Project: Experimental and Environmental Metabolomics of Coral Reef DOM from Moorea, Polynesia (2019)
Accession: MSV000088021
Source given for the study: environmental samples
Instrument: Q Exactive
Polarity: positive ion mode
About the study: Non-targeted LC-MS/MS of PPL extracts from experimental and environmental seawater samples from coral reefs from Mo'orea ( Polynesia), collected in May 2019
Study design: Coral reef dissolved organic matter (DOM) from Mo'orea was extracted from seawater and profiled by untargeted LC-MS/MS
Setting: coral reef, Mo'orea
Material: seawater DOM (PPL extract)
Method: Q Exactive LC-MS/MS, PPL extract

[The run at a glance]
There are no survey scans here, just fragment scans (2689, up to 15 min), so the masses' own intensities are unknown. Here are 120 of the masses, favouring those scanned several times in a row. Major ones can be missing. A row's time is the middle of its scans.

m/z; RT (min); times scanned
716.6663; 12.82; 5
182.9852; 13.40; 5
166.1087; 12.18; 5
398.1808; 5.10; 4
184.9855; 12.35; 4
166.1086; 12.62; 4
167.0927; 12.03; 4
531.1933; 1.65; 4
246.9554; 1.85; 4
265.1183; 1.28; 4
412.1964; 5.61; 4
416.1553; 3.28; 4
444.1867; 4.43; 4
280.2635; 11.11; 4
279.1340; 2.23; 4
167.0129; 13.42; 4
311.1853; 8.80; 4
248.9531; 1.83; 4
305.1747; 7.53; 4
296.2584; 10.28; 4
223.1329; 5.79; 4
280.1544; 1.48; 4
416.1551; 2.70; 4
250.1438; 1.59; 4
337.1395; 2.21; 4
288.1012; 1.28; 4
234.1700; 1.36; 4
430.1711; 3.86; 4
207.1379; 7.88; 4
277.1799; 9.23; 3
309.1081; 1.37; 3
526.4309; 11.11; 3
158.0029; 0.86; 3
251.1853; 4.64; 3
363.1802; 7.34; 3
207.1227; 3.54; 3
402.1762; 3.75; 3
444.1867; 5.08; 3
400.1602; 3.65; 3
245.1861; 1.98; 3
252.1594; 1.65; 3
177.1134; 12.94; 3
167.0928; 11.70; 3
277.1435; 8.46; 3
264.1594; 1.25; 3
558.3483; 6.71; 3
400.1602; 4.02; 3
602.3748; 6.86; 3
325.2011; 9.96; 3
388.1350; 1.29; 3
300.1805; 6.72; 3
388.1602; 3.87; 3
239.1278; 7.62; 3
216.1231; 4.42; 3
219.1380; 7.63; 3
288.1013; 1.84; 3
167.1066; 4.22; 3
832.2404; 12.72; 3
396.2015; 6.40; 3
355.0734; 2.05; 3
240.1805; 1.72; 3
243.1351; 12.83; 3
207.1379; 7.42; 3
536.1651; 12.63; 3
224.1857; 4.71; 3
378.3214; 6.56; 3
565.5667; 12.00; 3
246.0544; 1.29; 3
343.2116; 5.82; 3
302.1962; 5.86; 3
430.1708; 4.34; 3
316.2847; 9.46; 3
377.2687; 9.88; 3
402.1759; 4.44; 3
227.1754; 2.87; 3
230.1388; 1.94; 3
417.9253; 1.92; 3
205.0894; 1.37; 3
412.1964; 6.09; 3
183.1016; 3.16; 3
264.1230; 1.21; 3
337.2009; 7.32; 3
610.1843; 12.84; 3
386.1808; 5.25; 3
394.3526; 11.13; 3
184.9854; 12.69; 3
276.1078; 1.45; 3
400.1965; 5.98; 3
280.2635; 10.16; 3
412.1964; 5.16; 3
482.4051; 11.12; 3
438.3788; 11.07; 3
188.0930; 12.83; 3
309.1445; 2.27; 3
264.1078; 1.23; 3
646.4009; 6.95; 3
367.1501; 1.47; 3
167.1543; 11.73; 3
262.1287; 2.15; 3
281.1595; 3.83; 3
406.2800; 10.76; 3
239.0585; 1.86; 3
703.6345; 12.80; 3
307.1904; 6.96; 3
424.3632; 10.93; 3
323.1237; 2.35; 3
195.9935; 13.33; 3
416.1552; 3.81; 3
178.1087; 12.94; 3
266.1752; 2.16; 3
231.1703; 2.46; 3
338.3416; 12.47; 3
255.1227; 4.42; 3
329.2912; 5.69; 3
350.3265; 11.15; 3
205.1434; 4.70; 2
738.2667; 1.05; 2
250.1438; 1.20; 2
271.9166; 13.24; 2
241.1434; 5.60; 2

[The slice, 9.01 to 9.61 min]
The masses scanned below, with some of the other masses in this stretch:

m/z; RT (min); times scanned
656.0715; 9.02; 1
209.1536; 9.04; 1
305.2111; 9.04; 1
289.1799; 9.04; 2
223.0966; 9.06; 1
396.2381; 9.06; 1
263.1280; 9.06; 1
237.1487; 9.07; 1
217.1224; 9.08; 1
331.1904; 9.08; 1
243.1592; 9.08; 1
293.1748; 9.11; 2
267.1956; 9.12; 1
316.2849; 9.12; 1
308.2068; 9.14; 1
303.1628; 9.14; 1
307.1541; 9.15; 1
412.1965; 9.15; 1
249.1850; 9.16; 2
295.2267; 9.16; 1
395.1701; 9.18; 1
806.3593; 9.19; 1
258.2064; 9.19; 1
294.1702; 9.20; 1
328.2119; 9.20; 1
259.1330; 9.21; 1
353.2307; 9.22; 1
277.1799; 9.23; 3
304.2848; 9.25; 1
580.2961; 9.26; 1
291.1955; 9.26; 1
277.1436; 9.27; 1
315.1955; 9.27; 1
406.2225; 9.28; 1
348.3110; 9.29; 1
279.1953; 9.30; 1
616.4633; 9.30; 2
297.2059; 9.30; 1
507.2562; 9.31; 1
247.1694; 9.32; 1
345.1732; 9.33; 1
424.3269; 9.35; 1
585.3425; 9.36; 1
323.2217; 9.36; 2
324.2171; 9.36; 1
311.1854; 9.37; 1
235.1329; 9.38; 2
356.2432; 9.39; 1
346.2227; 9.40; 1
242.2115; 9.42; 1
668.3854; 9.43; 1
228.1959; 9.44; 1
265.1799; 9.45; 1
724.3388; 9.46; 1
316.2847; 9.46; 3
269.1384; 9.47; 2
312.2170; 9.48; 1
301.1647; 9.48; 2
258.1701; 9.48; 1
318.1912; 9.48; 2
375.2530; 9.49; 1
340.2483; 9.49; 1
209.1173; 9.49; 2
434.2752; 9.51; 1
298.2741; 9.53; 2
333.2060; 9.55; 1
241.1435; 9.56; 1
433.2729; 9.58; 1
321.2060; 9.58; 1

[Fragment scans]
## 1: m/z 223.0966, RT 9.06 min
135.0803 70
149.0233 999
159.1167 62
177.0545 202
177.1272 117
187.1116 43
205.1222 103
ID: Tentatively Diethyl phthalate, CCOC(=O)c1ccccc1C(=O)OCC or a related isomer (C12H14O4, [M+H]+). Estimated probability 0.60.
Fragment ions: m/z 135.0803 C9H11O+ | m/z 149.0233 C8H5O3+ | m/z 177.0545 C10H9O3+
Candidates for C12H14O4 [M+H]+, with the chance of each: Diethyl phthalate, CCOC(=O)c1ccccc1C(=O)OCC 0.46 | none of these 0.54

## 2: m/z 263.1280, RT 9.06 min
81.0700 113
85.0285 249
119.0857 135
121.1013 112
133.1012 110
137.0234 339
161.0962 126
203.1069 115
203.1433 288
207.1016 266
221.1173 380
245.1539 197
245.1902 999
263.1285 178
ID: Best ion formula, uncertain: C15H19O4+. Estimated probability 0.81.
Fragment ions: m/z 81.0700 C6H9+ | m/z 85.0285 C4H5O2+ | m/z 119.0857 C9H11+ | m/z 133.1012 C10H13+ | m/z 137.0234 C7H5O3+ | m/z 161.0962 C11H13O+ | m/z 203.1069 C13H15O2+ | m/z 207.1016 C12H15O3+ | m/z 221.1173 C13H17O3+ | m/z 263.1285 C15H19O4+ (precursor)

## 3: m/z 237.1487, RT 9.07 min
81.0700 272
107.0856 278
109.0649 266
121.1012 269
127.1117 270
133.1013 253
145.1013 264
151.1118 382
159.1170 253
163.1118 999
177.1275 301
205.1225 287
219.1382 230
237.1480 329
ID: Composition C14H21O3+; not identified further. Estimated probability 1.00.
Fragment ions: m/z 81.0700 C6H9+ | m/z 107.0856 C8H11+ | m/z 109.0649 C7H9O+ | m/z 127.1117 C8H15O+ | m/z 133.1013 C10H13+ | m/z 145.1013 C11H13+ | m/z 151.1118 C10H15O+ | m/z 159.1170 C12H15+ | m/z 163.1118 C11H15O+ | m/z 177.1275 C12H17O+ | m/z 205.1225 C13H17O2+ | m/z 219.1382 C14H19O2+ | m/z 237.1480 C14H21O3+ (precursor)

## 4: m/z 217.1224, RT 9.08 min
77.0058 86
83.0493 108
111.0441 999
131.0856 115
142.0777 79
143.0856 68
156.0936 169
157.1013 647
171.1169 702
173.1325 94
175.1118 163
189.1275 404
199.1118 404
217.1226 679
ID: Composition C14H17O2+; not identified further. Estimated probability 0.99.
Fragment ions: m/z 83.0493 C5H7O+ | m/z 111.0441 C6H7O2+ | m/z 131.0856 C10H11+ | m/z 143.0856 C11H11+ | m/z 156.0936 C12H12+• | m/z 157.1013 C12H13+ | m/z 171.1169 C13H15+ | m/z 173.1325 C13H17+ | m/z 175.1118 C12H15O+ | m/z 189.1275 C13H17O+ | m/z 199.1118 C14H15O+ | m/z 217.1226 C14H17O2+ (precursor)

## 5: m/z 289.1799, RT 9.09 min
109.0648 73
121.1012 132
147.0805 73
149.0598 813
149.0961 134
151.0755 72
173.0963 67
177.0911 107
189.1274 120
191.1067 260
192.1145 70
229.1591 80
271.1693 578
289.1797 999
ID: Composition C18H25O3+; not identified further. Estimated probability 1.00.
Fragment ions: m/z 109.0648 C7H9O+ | m/z 147.0805 C10H11O+ | m/z 149.0598 C9H9O2+ | m/z 149.0961 C10H13O+ | m/z 151.0755 C9H11O2+ | m/z 173.0963 C12H13O+ | m/z 177.0911 C11H13O2+ | m/z 189.1274 C13H17O+ | m/z 191.1067 C12H15O2+ | m/z 229.1591 C16H21O+ | m/z 271.1693 C18H23O2+ | m/z 289.1797 C18H25O3+ (precursor)

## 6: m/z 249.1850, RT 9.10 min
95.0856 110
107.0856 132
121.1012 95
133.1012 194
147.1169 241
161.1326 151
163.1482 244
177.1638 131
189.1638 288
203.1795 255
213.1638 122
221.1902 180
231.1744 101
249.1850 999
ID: Composition C16H25O2+; not identified further. Estimated probability 1.00.
Fragment ions: m/z 95.0856 C7H11+ | m/z 107.0856 C8H11+ | m/z 133.1012 C10H13+ | m/z 147.1169 C11H15+ | m/z 161.1326 C12H17+ | m/z 163.1482 C12H19+ | m/z 177.1638 C13H21+ | m/z 189.1638 C14H21+ | m/z 203.1795 C15H23+ | m/z 213.1638 C16H21+ | m/z 221.1902 C15H25O+ | m/z 231.1744 C16H23O+ | m/z 249.1850 C16H25O2+ (precursor)

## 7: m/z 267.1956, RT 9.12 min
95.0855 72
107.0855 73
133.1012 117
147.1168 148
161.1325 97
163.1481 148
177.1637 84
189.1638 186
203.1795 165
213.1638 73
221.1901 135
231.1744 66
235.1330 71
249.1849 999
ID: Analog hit: 12,15-dihydroxy-7-methyl-8-oxabicyclo[11.3.0]hexadeca-2,10-dien-9-one | CC1CCCC=CC2CC(O)CC2C(O)C=CC(=O)O1 | [M+H-H2O]+ | delta +4.0313 | +H4. That gives C16H27O3+. The formula is firmer than the structure.
Fragment ions: m/z 95.0855 C7H11+ | m/z 107.0855 C8H11+ | m/z 133.1012 C10H13+ | m/z 147.1168 C11H15+ | m/z 161.1325 C12H17+ | m/z 163.1481 C12H19+ | m/z 177.1637 C13H21+ | m/z 189.1638 C14H21+ | m/z 203.1795 C15H23+ | m/z 213.1638 C16H21+ | m/z 221.1901 C15H25O+ | m/z 231.1744 C16H23O+ | m/z 249.1849 C16H25O2+

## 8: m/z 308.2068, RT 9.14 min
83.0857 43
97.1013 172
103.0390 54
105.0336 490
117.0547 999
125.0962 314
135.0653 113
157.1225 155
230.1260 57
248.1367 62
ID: Ion C14H30NO6+, likely [M+NH4]+ of C14H26O6; structure open. Estimated probability 0.98.
Fragment ions: m/z 83.0857 C6H11+ | m/z 97.1013 C7H13+ | m/z 103.0390 C4H7O3+ | m/z 105.0336 C7H5O+ | m/z 117.0547 C5H9O3+ | m/z 125.0962 C8H13O+ | m/z 135.0653 C5H11O4+ | m/z 157.1225 C9H17O2+

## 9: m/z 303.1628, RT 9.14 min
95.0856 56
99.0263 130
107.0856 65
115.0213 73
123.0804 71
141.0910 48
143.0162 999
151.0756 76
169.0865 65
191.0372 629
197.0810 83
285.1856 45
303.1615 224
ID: Candidate ion formulas, none certain: C15H27O4S+ 0.77. Top candidate: [M+H]+ of C15H26O4S. Assuming C15H27O4S+: fragment formulas: 197.0810 C10H13O4+, 191.0372 C7H11O4S+, 169.0865 C9H13O3+, 151.0756 C9H11O2+, 143.0162 C6H7O2S+, 141.0910 C8H13O2+, 123.0804 C8H11O+, 115.0213 C5H7OS+, 107.0856 C8H11+, 99.0263 C5H7S+, 95.0856 C7H11+. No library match.

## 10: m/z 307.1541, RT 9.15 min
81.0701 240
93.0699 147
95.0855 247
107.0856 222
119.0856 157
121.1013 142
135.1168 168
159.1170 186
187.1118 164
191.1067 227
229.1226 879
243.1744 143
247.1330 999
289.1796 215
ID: Tentatively C=C1CCC(OC(C)=O)C2(C)CC3(O)OC(=O)C(C)=C3CC12 or a related isomer (C17H22O5, [M+H]+). Estimated probability 0.58. Class: Prenol lipids.
Fragment ions: m/z 81.0701 C6H9+ | m/z 93.0699 C7H9+ | m/z 95.0855 C7H11+ | m/z 107.0856 C8H11+ | m/z 119.0856 C9H11+ | m/z 135.1168 C10H15+ | m/z 159.1170 C12H15+ | m/z 187.1118 C13H15O+ | m/z 191.1067 C12H15O2+ | m/z 229.1226 C15H17O2+ | m/z 247.1330 C15H19O3+
Candidates for C17H22O5 [M+H]+, with the chance of each: C=C1CCC(OC(C)=O)C2(C)CC3(O)OC(=O)C(C)=C3CC12 0.31 | none of these 0.69

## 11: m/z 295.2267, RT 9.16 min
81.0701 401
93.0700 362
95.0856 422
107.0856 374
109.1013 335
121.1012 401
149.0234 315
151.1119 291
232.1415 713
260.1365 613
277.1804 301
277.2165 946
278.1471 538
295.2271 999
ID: Composition C18H31O3+; not identified further. Estimated probability 1.00.
Fragment ions: m/z 81.0701 C6H9+ | m/z 93.0700 C7H9+ | m/z 95.0856 C7H11+ | m/z 107.0856 C8H11+ | m/z 109.1013 C8H13+ | m/z 151.1119 C10H15O+ | m/z 277.2165 C18H29O2+ | m/z 295.2271 C18H31O3+ (precursor)

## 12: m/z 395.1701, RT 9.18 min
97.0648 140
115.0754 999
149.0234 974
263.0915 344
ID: Ion C20H27O8+, likely [M+H]+ of C20H26O8; structure open. Estimated probability 0.93.
Fragment ions: m/z 97.0648 C6H9O+ | m/z 115.0754 C6H11O2+ | m/z 149.0234 C8H5O3+ | m/z 263.0915 C14H15O5+
Candidates for C20H26O8 [M+H]+, with the chance of each: 6-[2-(5-carboxypentoxycarbonyl)benzoyl]oxyhexanoic acid, O=C(O)CCCCCOC(=O)c1ccccc1C(=O)OCCCCCC(=O)O 0.11 | CC1(C)OCC(COC(=O)c2ccccc2C(=O)OCC2COC(C)(C)O2)O1 0.08 | none of these 0.81

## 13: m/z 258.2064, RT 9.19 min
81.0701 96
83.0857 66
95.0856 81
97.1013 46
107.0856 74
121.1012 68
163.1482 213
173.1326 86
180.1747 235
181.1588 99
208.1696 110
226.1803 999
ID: Composition C14H28NO3+; not identified further. Estimated probability 1.00. Class: Fatty Acyls.
Fragment ions: m/z 81.0701 C6H9+ | m/z 83.0857 C6H11+ | m/z 95.0856 C7H11+ | m/z 97.1013 C7H13+ | m/z 107.0856 C8H11+ | m/z 163.1482 C12H19+ | m/z 173.1326 C13H17+ | m/z 180.1747 C12H22N+ | m/z 181.1588 C12H21O+ | m/z 208.1696 C13H22NO+ | m/z 226.1803 C13H24NO2+

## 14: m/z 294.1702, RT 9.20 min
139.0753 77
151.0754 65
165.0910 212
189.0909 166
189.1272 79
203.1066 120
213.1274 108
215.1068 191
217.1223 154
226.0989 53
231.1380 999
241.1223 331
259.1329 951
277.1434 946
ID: Ion C16H24NO4+, likely [M+NH4]+ of C16H20O4; structure open. Estimated probability 0.99.
Fragment ions: m/z 139.0753 C8H11O2+ | m/z 151.0754 C9H11O2+ | m/z 165.0910 C10H13O2+ | m/z 189.0909 C12H13O2+ | m/z 189.1272 C13H17O+ | m/z 203.1066 C13H15O2+ | m/z 213.1274 C15H17O+ | m/z 215.1068 C14H15O2+ | m/z 217.1223 C14H17O2+ | m/z 231.1380 C15H19O2+ | m/z 241.1223 C16H17O2+ | m/z 259.1329 C16H19O3+ | m/z 277.1434 C16H21O4+
Candidates for C16H20O4 [M+NH4]+, with the chance of each: CC1=C(C)C(=O)C(CCC2(C)CCC(=O)O2)=C(C)C1=O 0.24 | CC(=CCC1=C(C)C(=O)C(C)=C(C)C1=O)CCC(=O)O 0.16 | none of these 0.60

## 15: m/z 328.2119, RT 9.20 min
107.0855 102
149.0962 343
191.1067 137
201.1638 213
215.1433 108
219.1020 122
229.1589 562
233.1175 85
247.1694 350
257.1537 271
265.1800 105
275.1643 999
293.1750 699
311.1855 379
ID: Level 3: related to the [M+NH4]+ ion of Isolactarorufin, CC1(C)CC2C(C1)C(C)(O)C13CC1(COC3=O)C2O, with +C2H4O (+44.0262 Da). Formula C17H26O5, [M+NH4]+. The link is tentative.
Fragment ions: m/z 107.0855 C8H11+ | m/z 149.0962 C10H13O+ | m/z 215.1433 C15H19O+ | m/z 229.1589 C16H21O+ | m/z 247.1694 C16H23O2+ | m/z 257.1537 C17H21O2+ | m/z 265.1800 C16H25O3+ | m/z 275.1643 C17H23O3+ | m/z 293.1750 C17H25O4+ | m/z 311.1855 C17H27O5+

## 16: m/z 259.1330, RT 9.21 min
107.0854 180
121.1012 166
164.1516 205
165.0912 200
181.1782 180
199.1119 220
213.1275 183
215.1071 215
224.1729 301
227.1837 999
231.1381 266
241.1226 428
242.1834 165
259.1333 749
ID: Comes out with scan 14, and together they fit one molecule, C16H20O4, as [M+NH4]+ there and [M+H-H2O]+ here. So this ion is probably C16H19O3+.
Fragment ions: m/z 107.0854 C8H11+ | m/z 165.0912 C10H13O2+ | m/z 199.1119 C14H15O+ | m/z 213.1275 C15H17O+ | m/z 215.1071 C14H15O2+ | m/z 231.1381 C15H19O2+ | m/z 241.1226 C16H17O2+ | m/z 259.1333 C16H19O3+ (precursor)

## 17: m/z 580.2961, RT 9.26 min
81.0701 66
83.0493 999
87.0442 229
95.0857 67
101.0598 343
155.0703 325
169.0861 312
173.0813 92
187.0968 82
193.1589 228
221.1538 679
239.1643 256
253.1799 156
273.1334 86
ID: Ion C26H46NO13+, likely [M+NH4]+ of C26H42O13; structure open. Estimated probability 0.74.
Fragment ions: m/z 81.0701 C6H9+ | m/z 83.0493 C5H7O+ | m/z 87.0442 C4H7O2+ | m/z 95.0857 C7H11+ | m/z 101.0598 C5H9O2+ | m/z 155.0703 C8H11O3+ | m/z 169.0861 C9H13O3+ | m/z 173.0813 C8H13O4+ | m/z 187.0968 C9H15O4+ | m/z 193.1589 C13H21O+ | m/z 221.1538 C14H21O2+ | m/z 239.1643 C14H23O3+ | m/z 253.1799 C15H25O3+ | m/z 273.1334 C13H21O6+

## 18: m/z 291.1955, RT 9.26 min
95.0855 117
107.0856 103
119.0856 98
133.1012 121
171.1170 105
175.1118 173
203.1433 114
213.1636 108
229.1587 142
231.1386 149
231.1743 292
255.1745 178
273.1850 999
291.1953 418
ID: Ion C18H27O3+, likely [M+H]+ of C18H26O3; structure open. Estimated probability 0.96.
Fragment ions: m/z 95.0855 C7H11+ | m/z 107.0856 C8H11+ | m/z 119.0856 C9H11+ | m/z 133.1012 C10H13+ | m/z 171.1170 C13H15+ | m/z 175.1118 C12H15O+ | m/z 203.1433 C14H19O+ | m/z 213.1636 C16H21+ | m/z 229.1587 C16H21O+ | m/z 231.1386 C15H19O2+ | m/z 231.1743 C16H23O+ | m/z 255.1745 C18H23O+ | m/z 273.1850 C18H25O2+ | m/z 291.1953 C18H27O3+ (precursor)

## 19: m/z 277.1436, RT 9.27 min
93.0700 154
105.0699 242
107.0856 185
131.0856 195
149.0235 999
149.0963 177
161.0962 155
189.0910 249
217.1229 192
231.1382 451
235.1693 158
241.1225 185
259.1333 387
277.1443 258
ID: Elutes with scan 14, and the two masses fit one molecule, C16H20O4, as [M+NH4]+ there and [M+H]+ here. So this ion is probably C16H21O4+.
Fragment ions: m/z 93.0700 C7H9+ | m/z 105.0699 C8H9+ | m/z 107.0856 C8H11+ | m/z 131.0856 C10H11+ | m/z 149.0235 C8H5O3+ | m/z 149.0963 C10H13O+ | m/z 161.0962 C11H13O+ | m/z 189.0910 C12H13O2+ | m/z 217.1229 C14H17O2+ | m/z 231.1382 C15H19O2+ | m/z 241.1225 C16H17O2+ | m/z 259.1333 C16H19O3+ | m/z 277.1443 C16H21O4+ (precursor)

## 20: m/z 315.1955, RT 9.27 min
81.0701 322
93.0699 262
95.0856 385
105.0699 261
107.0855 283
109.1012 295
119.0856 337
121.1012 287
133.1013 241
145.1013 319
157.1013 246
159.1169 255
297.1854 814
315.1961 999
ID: Composition C20H27O3+; not identified further. Estimated probability 1.00.
Fragment ions: m/z 81.0701 C6H9+ | m/z 93.0699 C7H9+ | m/z 95.0856 C7H11+ | m/z 105.0699 C8H9+ | m/z 107.0855 C8H11+ | m/z 109.1012 C8H13+ | m/z 119.0856 C9H11+ | m/z 133.1013 C10H13+ | m/z 145.1013 C11H13+ | m/z 157.1013 C12H13+ | m/z 159.1169 C12H15+ | m/z 297.1854 C20H25O2+ | m/z 315.1961 C20H27O3+ (precursor)

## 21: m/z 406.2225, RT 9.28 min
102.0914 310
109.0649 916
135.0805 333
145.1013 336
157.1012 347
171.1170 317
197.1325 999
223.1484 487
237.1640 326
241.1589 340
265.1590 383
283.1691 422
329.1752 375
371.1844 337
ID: Composition C22H32NO6+; not identified further. Estimated probability 1.00.
Fragment ions: m/z 109.0649 C7H9O+ | m/z 135.0805 C9H11O+ | m/z 145.1013 C11H13+ | m/z 157.1012 C12H13+ | m/z 171.1170 C13H15+ | m/z 197.1325 C15H17+ | m/z 223.1484 C17H19+ | m/z 237.1640 C18H21+ | m/z 241.1589 C17H21O+ | m/z 265.1590 C19H21O+ | m/z 283.1691 C19H23O2+ | m/z 329.1752 C20H25O4+

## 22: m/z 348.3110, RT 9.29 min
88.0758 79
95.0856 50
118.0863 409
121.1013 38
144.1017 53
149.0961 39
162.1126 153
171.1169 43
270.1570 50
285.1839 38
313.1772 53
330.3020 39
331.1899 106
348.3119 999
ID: Ion C19H42NO4+, likely [M+H]+ of C19H41NO4; structure open. Estimated probability 0.92.
Fragment ions: m/z 88.0758 C4H10NO+ | m/z 95.0856 C7H11+ | m/z 118.0863 C5H12NO2+ | m/z 144.1017 C7H14NO2+ | m/z 149.0961 C10H13O+ | m/z 162.1126 C7H16NO3+ | m/z 348.3119 C19H42NO4+ (precursor)
Candidates for C19H41NO4 [M+H]+, with the chance of each: 1-[bis(2-hydroxyethyl)amino]-3-dodecoxypropan-2-ol, CCCCCCCCCCCCOCC(O)CN(CCO)CCO 0.22 | none of these 0.78

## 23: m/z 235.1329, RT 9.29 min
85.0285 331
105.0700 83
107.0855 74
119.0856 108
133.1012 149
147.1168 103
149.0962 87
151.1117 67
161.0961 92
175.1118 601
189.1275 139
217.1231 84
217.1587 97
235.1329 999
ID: Composition C14H19O3+; not identified further. Estimated probability 1.00.
Fragment ions: m/z 85.0285 C4H5O2+ | m/z 105.0700 C8H9+ | m/z 107.0855 C8H11+ | m/z 119.0856 C9H11+ | m/z 133.1012 C10H13+ | m/z 147.1168 C11H15+ | m/z 149.0962 C10H13O+ | m/z 151.1117 C10H15O+ | m/z 161.0961 C11H13O+ | m/z 175.1118 C12H15O+ | m/z 189.1275 C13H17O+ | m/z 217.1231 C14H17O2+ | m/z 235.1329 C14H19O3+ (precursor)

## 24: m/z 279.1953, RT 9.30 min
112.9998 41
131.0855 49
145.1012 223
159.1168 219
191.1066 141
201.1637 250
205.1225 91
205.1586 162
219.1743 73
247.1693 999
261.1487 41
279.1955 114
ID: Composition C17H27O3+; not identified further. Estimated probability 1.00.
Fragment ions: m/z 131.0855 C10H11+ | m/z 145.1012 C11H13+ | m/z 159.1168 C12H15+ | m/z 191.1066 C12H15O2+ | m/z 201.1637 C15H21+ | m/z 205.1225 C13H17O2+ | m/z 205.1586 C14H21O+ | m/z 219.1743 C15H23O+ | m/z 247.1693 C16H23O2+ | m/z 279.1955 C17H27O3+ (precursor)

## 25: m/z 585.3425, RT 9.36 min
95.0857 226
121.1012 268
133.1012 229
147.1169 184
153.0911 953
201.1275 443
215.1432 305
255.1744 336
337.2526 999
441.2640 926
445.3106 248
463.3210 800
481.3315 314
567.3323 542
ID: Composition C34H49O8+; not identified further. Estimated probability 1.00.
Fragment ions: m/z 95.0857 C7H11+ | m/z 133.1012 C10H13+ | m/z 147.1169 C11H15+ | m/z 153.0911 C9H13O2+ | m/z 201.1275 C14H17O+ | m/z 215.1432 C15H19O+ | m/z 255.1744 C18H23O+ | m/z 337.2526 C24H33O+ | m/z 441.2640 C27H37O5+ | m/z 445.3106 C31H41O2+ | m/z 463.3210 C31H43O3+ | m/z 481.3315 C31H45O4+ | m/z 567.3323 C34H47O7+

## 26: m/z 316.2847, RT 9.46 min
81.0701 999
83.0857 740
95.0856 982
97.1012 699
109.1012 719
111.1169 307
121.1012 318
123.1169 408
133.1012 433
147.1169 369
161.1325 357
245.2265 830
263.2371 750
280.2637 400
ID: Composition C18H38NO3+; not identified further. Estimated probability 1.00.
Fragment ions: m/z 81.0701 C6H9+ | m/z 83.0857 C6H11+ | m/z 95.0856 C7H11+ | m/z 97.1012 C7H13+ | m/z 109.1012 C8H13+ | m/z 111.1169 C8H15+ | m/z 123.1169 C9H15+ | m/z 133.1012 C10H13+ | m/z 147.1169 C11H15+ | m/z 161.1325 C12H17+ | m/z 245.2265 C18H29+ | m/z 263.2371 C18H31O+ | m/z 280.2637 C18H34NO+

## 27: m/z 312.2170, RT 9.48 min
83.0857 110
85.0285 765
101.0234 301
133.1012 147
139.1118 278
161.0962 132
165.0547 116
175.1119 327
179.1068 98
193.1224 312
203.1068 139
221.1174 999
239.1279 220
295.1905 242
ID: Ion C17H30NO4+, likely [M+NH4]+ of C17H26O4; structure open. Estimated probability 0.87.
Fragment ions: m/z 83.0857 C6H11+ | m/z 85.0285 C4H5O2+ | m/z 101.0234 C4H5O3+ | m/z 133.1012 C10H13+ | m/z 139.1118 C9H15O+ | m/z 161.0962 C11H13O+ | m/z 165.0547 C9H9O3+ | m/z 179.1068 C11H15O2+ | m/z 193.1224 C12H17O2+ | m/z 239.1279 C13H19O4+ | m/z 295.1905 C17H27O4+

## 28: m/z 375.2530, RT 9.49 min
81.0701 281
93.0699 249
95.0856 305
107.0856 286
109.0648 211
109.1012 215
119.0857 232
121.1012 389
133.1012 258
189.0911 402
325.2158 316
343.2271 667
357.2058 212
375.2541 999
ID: Composition C23H35O4+; not identified further. Estimated probability 0.97.
Fragment ions: m/z 81.0701 C6H9+ | m/z 93.0699 C7H9+ | m/z 95.0856 C7H11+ | m/z 107.0856 C8H11+ | m/z 109.0648 C7H9O+ | m/z 109.1012 C8H13+ | m/z 119.0857 C9H11+ | m/z 133.1012 C10H13+ | m/z 189.0911 C12H13O2+ | m/z 325.2158 C22H29O2+ | m/z 343.2271 C22H31O3+ | m/z 375.2541 C23H35O4+ (precursor)

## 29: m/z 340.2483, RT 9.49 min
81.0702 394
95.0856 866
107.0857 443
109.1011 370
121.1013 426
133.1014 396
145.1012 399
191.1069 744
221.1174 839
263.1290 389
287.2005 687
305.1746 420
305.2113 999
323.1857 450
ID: Ion C19H34NO4+, likely [M+NH4]+ of C19H30O4; structure open. Estimated probability 0.94.
Fragment ions: m/z 81.0702 C6H9+ | m/z 95.0856 C7H11+ | m/z 107.0857 C8H11+ | m/z 109.1011 C8H13+ | m/z 133.1014 C10H13+ | m/z 145.1012 C11H13+ | m/z 287.2005 C19H27O2+ | m/z 305.2113 C19H29O3+

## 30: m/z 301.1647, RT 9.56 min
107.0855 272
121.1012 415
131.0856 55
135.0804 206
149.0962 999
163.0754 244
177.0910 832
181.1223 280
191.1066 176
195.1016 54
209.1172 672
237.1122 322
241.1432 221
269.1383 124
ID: Ion C15H25O6+, likely [M+H]+ of C15H24O6; structure open. Estimated probability 0.97.
Fragment ions: m/z 107.0855 C8H11+ | m/z 131.0856 C10H11+ | m/z 135.0804 C9H11O+ | m/z 149.0962 C10H13O+ | m/z 163.0754 C10H11O2+ | m/z 181.1223 C11H17O2+ | m/z 191.1066 C12H15O2+ | m/z 195.1016 C11H15O3+ | m/z 209.1172 C12H17O3+ | m/z 237.1122 C13H17O4+ | m/z 241.1432 C13H21O4+ | m/z 269.1383 C14H21O5+

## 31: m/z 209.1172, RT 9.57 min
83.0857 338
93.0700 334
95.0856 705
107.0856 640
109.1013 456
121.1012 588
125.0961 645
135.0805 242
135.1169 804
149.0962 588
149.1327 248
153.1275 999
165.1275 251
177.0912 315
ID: Composition C12H17O3+; not identified further. Estimated probability 1.00.
Fragment ions: m/z 83.0857 C6H11+ | m/z 93.0700 C7H9+ | m/z 95.0856 C7H11+ | m/z 107.0856 C8H11+ | m/z 109.1013 C8H13+ | m/z 125.0961 C8H13O+ | m/z 135.0805 C9H11O+ | m/z 135.1169 C10H15+ | m/z 149.0962 C10H13O+ | m/z 153.1275 C10H17O+ | m/z 165.1275 C11H17O+ | m/z 177.0912 C11H13O2+

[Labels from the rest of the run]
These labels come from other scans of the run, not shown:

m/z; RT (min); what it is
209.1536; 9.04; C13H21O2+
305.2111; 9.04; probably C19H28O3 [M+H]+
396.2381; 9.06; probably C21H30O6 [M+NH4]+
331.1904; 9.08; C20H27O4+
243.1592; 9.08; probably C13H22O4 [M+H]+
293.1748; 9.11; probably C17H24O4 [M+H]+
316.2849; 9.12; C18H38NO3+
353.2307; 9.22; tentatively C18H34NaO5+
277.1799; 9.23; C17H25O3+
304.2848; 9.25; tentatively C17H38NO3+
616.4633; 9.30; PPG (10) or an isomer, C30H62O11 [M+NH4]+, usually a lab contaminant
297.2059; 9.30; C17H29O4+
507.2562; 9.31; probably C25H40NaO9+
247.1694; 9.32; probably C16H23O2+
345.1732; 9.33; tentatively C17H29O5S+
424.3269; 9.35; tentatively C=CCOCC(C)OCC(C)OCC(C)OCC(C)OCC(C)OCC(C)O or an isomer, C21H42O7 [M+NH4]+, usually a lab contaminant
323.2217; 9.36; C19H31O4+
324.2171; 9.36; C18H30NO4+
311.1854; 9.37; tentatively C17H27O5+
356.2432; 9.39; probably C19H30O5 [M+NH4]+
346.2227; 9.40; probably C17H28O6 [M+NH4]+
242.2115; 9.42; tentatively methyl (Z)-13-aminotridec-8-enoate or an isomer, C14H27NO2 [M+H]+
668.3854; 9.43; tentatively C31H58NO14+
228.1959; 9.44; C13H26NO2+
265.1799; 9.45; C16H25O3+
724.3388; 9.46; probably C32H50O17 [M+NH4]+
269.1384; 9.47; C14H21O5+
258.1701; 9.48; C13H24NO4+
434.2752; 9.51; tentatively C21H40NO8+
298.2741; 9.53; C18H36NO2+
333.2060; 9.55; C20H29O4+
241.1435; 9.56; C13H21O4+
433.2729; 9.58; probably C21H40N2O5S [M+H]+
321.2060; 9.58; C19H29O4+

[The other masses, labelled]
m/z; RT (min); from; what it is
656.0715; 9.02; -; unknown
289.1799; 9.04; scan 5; C18H25O3+
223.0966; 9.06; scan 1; tentatively Diethyl phthalate or an isomer, C12H14O4 [M+H]+, usually a lab contaminant
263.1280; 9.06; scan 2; tentatively C15H19O4+
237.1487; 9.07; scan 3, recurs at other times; C14H21O3+ (perhaps background, or a peak's tail)
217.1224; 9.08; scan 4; C14H17O2+
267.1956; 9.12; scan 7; C16H27O3+
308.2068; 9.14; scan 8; probably C14H26O6 [M+NH4]+
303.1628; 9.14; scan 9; unknown
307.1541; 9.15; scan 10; tentatively C=C1CCC(OC(C)=O)C2(C)CC3(O)OC(=O)C(C)=C3CC12 or an isomer, C17H22O5 [M+H]+
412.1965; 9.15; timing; probably [M+NH4]+ of the molecule that gives 395.1701 (C20H26O8)
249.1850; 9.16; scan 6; C16H25O2+
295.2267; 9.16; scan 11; C18H31O3+
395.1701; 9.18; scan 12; probably C20H26O8 [M+H]+
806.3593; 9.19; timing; probably [2M+NH4]+ of the molecule that gives 395.1701 (C20H26O8)
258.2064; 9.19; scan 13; C14H28NO3+
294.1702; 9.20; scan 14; probably C16H20O4 [M+NH4]+
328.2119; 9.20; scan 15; probably C17H26O5 [M+NH4]+
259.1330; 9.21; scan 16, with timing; probably [M+H-H2O]+ of the molecule that gives 294.1702 (C16H20O4)
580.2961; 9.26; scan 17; probably C26H42O13 [M+NH4]+
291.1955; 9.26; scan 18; probably C18H26O3 [M+H]+
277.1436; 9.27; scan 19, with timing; probably [M+H]+ of the molecule that gives 294.1702 (C16H20O4)
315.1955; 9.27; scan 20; C20H27O3+
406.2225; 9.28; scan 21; C22H32NO6+
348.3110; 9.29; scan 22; probably C19H41NO4 [M+H]+
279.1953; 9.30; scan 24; C17H27O3+
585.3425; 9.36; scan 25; C34H49O8+
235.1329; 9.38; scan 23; C14H19O3+
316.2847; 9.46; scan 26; C18H38NO3+
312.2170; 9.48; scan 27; probably C17H26O4 [M+NH4]+
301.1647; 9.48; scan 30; probably C15H24O6 [M+H]+
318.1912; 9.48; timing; probably [M+NH4]+ of the molecule that gives 301.1647 (C15H24O6)
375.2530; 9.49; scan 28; C23H35O4+
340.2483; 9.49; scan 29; probably C19H30O4 [M+NH4]+
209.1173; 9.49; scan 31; C12H17O3+

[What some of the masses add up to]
- At 9.18 min, 3 masses probably come from one molecule, C20H26O8: 395.1701 [M+H]+, 412.1965 [M+NH4]+ and 806.3593 [2M+NH4]+.
- At 9.20 min, 3 masses probably come from one molecule, C16H20O4: 294.1702 [M+NH4]+, 277.1436 [M+H]+ and 259.1330 [M+H-H2O]+.
- At 9.48 min, 2 masses probably come from one molecule, C15H24O6: 301.1647 [M+H]+ and 318.1912 [M+NH4]+.